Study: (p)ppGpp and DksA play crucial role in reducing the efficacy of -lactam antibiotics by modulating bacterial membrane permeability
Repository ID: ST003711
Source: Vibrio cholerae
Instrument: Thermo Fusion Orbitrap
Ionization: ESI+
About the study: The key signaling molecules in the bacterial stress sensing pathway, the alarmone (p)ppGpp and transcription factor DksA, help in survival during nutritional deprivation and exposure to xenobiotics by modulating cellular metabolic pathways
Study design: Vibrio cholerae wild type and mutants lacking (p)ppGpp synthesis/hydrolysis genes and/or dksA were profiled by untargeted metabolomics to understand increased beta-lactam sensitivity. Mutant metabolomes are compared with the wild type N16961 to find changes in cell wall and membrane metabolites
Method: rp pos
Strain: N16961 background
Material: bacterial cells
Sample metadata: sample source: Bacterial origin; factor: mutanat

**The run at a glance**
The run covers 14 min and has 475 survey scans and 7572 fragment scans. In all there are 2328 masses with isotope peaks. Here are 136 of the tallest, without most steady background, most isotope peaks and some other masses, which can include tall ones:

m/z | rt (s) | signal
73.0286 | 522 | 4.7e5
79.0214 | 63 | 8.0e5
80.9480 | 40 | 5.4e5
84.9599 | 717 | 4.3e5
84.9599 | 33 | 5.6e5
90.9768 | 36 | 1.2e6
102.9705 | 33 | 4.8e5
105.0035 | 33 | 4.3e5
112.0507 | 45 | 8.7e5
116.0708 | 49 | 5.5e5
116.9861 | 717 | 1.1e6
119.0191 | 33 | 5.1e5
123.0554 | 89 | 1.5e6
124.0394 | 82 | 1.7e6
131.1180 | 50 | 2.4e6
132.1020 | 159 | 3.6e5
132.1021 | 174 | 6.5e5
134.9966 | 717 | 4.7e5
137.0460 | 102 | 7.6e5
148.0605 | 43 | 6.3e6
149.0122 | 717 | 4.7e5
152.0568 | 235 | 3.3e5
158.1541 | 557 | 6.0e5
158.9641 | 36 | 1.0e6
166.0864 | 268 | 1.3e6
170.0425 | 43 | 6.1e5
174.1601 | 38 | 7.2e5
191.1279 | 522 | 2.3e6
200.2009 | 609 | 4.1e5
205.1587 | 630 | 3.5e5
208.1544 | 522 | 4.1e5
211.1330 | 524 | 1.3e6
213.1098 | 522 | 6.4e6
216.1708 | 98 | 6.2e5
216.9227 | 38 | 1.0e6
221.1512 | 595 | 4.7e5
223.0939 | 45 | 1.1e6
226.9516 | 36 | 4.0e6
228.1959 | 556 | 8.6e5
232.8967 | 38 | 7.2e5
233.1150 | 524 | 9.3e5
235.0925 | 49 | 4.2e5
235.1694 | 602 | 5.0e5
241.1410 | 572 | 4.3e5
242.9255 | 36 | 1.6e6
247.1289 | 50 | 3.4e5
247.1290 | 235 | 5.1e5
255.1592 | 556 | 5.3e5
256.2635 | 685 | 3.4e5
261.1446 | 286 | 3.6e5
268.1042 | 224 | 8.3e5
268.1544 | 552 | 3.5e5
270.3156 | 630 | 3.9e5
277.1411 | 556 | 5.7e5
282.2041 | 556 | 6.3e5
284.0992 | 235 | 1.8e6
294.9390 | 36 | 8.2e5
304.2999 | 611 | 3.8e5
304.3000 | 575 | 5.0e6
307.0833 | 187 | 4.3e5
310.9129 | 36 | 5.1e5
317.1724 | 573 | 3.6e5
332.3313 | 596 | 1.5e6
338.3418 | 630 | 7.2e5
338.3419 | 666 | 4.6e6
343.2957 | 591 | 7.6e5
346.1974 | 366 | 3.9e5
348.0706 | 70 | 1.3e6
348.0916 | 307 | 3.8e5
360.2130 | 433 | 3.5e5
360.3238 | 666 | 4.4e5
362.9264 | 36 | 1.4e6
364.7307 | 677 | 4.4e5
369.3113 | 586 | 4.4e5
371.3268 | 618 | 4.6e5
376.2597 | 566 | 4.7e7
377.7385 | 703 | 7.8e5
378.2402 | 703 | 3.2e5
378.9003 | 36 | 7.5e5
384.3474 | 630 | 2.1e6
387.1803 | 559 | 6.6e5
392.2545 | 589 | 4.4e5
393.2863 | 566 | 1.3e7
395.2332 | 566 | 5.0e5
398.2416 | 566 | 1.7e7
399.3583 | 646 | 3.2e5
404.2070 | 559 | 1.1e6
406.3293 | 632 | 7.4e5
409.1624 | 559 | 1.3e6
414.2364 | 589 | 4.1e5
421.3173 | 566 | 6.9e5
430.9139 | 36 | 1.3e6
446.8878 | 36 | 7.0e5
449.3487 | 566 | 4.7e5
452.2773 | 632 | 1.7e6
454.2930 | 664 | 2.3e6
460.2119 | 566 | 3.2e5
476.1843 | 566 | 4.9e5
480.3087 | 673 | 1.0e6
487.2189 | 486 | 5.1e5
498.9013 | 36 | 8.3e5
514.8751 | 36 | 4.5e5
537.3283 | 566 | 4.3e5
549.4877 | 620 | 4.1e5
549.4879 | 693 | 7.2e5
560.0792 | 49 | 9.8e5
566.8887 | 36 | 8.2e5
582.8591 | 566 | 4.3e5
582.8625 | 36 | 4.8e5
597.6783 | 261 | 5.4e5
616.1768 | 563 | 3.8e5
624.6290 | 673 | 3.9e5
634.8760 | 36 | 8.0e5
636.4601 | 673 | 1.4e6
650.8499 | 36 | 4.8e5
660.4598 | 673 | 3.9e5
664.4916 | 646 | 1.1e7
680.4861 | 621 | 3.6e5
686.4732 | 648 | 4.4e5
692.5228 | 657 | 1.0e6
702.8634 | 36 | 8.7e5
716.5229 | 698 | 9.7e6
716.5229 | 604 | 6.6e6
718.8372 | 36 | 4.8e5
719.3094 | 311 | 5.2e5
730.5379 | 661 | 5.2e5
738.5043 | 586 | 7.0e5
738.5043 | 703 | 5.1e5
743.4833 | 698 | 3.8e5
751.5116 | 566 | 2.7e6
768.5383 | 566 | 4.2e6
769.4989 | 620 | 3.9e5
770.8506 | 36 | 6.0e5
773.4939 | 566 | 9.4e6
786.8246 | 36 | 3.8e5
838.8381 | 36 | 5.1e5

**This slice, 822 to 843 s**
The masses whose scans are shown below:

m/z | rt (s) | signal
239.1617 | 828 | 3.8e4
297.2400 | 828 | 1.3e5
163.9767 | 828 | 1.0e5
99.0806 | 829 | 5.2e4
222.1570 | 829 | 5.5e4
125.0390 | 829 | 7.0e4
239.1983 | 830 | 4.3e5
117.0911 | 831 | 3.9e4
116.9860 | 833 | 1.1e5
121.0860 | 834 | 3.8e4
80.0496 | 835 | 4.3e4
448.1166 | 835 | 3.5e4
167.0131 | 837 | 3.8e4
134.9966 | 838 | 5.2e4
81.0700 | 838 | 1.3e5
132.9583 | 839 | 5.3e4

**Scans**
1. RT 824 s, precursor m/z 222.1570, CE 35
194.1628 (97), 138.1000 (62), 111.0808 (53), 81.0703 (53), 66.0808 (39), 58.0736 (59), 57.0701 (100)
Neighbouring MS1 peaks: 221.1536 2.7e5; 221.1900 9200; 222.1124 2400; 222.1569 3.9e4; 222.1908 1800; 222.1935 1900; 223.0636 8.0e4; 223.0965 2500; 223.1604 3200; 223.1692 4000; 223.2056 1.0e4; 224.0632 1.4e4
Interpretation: Ion formula C14H21O2+; adduct and structure open. What was isolated is the M+1 isotope of that ion.

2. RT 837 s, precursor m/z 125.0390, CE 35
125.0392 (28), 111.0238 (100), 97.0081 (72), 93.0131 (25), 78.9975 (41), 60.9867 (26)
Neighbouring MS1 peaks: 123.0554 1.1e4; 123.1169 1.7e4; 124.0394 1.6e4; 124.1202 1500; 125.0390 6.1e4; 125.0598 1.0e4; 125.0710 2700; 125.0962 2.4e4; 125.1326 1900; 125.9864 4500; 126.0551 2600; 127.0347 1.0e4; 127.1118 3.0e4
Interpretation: Probably not a sample metabolite as such: aluminium adduct ion, AlC2H10O4+. Estimated probability 0.86.

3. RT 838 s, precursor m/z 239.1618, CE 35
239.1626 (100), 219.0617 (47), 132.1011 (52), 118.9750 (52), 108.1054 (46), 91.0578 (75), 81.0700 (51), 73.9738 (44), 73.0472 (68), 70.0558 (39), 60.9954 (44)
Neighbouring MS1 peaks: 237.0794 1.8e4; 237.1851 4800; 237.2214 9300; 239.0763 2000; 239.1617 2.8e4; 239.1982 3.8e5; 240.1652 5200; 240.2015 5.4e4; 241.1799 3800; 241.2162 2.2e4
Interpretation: Reads as siloxane background ion. This scan alone may not settle the call. Estimated probability 0.93. The spectrum may be mixed.

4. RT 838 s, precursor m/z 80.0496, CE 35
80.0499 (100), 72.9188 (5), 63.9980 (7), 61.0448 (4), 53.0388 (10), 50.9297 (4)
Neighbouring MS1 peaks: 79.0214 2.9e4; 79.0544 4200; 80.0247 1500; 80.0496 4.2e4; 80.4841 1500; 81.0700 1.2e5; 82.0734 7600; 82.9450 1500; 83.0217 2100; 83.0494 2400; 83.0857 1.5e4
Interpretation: Ion formula C5H6N+; adduct and structure open.

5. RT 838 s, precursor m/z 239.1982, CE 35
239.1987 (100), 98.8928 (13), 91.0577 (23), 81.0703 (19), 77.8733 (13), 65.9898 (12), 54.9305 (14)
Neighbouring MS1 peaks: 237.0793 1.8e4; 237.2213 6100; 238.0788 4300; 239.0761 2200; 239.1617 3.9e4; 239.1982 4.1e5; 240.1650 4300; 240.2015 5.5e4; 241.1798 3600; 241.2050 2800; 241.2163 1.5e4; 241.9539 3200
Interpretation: Reads as siloxane background ion. This scan alone may not settle the call. Estimated probability 0.93.

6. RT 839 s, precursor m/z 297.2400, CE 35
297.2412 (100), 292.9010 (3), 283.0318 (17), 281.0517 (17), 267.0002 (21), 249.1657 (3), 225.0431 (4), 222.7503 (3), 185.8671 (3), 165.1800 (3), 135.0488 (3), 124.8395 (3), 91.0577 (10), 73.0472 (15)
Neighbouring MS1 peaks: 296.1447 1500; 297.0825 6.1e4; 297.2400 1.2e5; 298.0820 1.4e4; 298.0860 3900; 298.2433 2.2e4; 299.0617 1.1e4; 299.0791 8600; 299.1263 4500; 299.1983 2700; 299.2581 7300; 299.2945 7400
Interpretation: Ion formula C16H34NaO3+; adduct and structure open. Another ion of the same compound would help confirm this.

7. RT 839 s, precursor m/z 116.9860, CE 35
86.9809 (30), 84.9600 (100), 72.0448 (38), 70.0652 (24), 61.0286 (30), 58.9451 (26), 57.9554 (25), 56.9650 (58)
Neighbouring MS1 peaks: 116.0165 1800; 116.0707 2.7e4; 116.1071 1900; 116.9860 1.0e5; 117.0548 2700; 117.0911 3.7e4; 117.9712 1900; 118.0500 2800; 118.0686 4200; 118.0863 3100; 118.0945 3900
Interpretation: Reads as inorganic or metal-containing ion. This scan alone may not settle the call. Estimated probability 0.78.

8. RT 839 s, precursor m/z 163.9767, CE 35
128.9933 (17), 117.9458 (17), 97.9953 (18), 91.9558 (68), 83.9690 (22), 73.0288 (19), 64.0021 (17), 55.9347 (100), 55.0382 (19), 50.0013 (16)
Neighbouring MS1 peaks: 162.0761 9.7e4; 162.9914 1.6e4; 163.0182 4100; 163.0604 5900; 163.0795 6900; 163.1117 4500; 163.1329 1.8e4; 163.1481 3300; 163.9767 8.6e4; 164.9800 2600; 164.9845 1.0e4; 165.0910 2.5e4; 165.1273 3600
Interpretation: Reads as inorganic or metal-containing ion. This scan alone may not settle the call. Estimated probability 0.78.

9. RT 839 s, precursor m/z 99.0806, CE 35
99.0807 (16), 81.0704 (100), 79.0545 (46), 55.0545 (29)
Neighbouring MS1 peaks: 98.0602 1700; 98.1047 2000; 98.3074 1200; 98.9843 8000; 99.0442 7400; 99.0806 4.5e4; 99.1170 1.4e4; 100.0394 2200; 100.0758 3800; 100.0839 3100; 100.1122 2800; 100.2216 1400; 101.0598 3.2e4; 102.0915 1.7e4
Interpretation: Likely formula C6H10O ([M+H]+, ion C6H11O+). Estimated probability 0.78.
Peak assignments: m/z 99.0807 C6H11O+ (precursor); m/z 81.0704 C6H9+; m/z 55.0545 C4H7+
Candidates for C6H10O [M+H]+, with the chance of each: Cyclohexanone, O=C1CCCCC1 0.13; 3-methylcyclopentanone, CC1CCC(=O)C1 0.08; 4-hexen-3-one, CC=CC(=O)CC 0.07; not listed 0.72

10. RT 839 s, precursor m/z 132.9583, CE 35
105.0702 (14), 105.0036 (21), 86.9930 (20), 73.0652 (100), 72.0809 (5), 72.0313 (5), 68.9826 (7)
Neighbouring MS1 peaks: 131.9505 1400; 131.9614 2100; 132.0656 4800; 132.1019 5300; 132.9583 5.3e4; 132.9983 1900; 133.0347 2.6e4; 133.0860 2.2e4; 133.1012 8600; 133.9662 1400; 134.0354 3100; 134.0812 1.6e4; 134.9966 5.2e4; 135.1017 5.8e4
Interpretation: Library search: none. Formula: undetermined. The spectrum may be mixed.

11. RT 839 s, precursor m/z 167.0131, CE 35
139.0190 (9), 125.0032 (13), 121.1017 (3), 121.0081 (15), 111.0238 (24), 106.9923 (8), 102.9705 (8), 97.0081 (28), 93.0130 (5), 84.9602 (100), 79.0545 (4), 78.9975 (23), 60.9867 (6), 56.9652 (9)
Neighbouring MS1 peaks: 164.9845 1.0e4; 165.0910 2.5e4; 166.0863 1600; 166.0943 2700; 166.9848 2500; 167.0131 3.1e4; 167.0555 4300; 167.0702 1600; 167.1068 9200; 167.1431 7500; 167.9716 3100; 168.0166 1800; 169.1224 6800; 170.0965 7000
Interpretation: Probably not a sample metabolite as such: calcium adduct ion, CaC5H7N2O2+. Estimated probability 0.70.

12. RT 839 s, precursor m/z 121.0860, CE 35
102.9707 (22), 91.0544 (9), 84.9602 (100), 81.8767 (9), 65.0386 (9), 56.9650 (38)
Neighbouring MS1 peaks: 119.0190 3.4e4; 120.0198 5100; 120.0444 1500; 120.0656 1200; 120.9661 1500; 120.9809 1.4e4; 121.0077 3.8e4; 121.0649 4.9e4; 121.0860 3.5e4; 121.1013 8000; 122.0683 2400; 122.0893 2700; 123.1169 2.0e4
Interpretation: Ion formula probably C5H13O3+. This scan alone may not settle the call. Much of the strong signal is not assigned to this ion. The spectrum may be mixed.

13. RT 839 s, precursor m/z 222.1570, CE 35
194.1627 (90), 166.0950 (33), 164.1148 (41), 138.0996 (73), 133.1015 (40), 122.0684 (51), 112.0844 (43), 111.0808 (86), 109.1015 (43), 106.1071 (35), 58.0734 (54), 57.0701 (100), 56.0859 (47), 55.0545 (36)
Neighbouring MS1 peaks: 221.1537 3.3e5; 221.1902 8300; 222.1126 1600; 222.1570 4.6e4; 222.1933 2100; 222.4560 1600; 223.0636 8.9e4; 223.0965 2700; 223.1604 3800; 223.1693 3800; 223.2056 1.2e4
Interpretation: Ion formula C14H21O2+; adduct and structure open. What was isolated is the M+1 isotope of that ion.

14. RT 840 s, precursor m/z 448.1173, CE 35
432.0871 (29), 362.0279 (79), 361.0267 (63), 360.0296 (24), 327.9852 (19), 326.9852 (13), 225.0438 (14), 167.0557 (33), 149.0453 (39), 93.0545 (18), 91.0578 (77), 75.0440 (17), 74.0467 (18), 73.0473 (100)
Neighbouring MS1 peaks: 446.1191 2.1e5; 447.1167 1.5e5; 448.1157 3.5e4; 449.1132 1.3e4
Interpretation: Reads as metal adduct ion. Estimated probability 0.89.

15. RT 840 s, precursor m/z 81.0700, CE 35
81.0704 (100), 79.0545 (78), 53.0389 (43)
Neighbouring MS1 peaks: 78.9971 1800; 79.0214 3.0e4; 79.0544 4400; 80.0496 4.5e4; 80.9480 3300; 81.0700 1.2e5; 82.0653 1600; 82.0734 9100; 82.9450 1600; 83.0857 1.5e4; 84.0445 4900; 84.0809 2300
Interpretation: Ion formula C6H9+; adduct and structure open.

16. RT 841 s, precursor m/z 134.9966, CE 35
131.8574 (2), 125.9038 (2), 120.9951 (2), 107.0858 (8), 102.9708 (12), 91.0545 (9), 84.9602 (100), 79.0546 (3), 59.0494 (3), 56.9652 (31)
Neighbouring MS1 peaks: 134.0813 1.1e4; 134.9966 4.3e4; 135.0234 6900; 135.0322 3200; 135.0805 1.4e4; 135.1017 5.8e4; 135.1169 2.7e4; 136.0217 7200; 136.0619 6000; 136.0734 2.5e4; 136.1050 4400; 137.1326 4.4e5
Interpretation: Probably not a sample metabolite as such: calcium adduct ion, CaC2H7O4+. Estimated probability 0.78. The spectrum may be mixed.

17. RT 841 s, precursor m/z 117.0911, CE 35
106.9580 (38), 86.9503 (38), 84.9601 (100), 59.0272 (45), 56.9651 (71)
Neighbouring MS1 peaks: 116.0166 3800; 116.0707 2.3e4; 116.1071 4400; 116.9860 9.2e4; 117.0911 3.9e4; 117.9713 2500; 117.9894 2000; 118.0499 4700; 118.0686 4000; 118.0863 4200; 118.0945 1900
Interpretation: Likely formula C6H12O2 ([M+H]+, ion C6H13O2+). Much of the strong signal is not assigned to this ion. The spectrum may be mixed.

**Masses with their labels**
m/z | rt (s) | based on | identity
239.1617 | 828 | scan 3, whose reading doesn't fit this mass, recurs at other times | no label (perhaps background, or a peak's tail)
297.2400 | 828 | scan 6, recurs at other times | probably C16H34NaO3+ (perhaps background, or a peak's tail)
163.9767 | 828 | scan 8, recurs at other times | probably an inorganic or metal-containing ion (perhaps background, or a peak's tail)
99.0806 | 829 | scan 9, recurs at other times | probably C6H10O [M+H]+ (perhaps background, or a peak's tail)
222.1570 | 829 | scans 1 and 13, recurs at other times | perhaps an isotope peak of C14H21O2+ (perhaps background, or a peak's tail)
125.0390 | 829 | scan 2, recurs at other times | probably an aluminium adduct ion (perhaps background, or a peak's tail)
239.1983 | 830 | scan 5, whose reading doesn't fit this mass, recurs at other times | no label (perhaps background, or a peak's tail)
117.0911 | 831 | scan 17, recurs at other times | probably C6H12O2 [M+H]+ (the spectrum may be mixed) (perhaps background, or a peak's tail)
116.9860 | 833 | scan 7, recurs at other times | probably an inorganic or metal-containing ion (perhaps background, or a peak's tail)
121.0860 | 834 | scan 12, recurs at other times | tentatively C5H13O3+ (the spectrum may be mixed) (perhaps background, or a peak's tail)
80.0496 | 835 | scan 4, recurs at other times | probably C5H6N+ (perhaps background, or a peak's tail)
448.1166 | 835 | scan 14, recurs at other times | probably a metal adduct ion (perhaps background, or a peak's tail)
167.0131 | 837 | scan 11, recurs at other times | probably a calcium adduct ion (perhaps background, or a peak's tail)
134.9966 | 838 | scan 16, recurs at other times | probably a calcium adduct ion (perhaps background, or a peak's tail)
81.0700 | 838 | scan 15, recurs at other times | probably C6H9+ (perhaps background, or a peak's tail)
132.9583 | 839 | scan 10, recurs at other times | no label (perhaps background, or a peak's tail)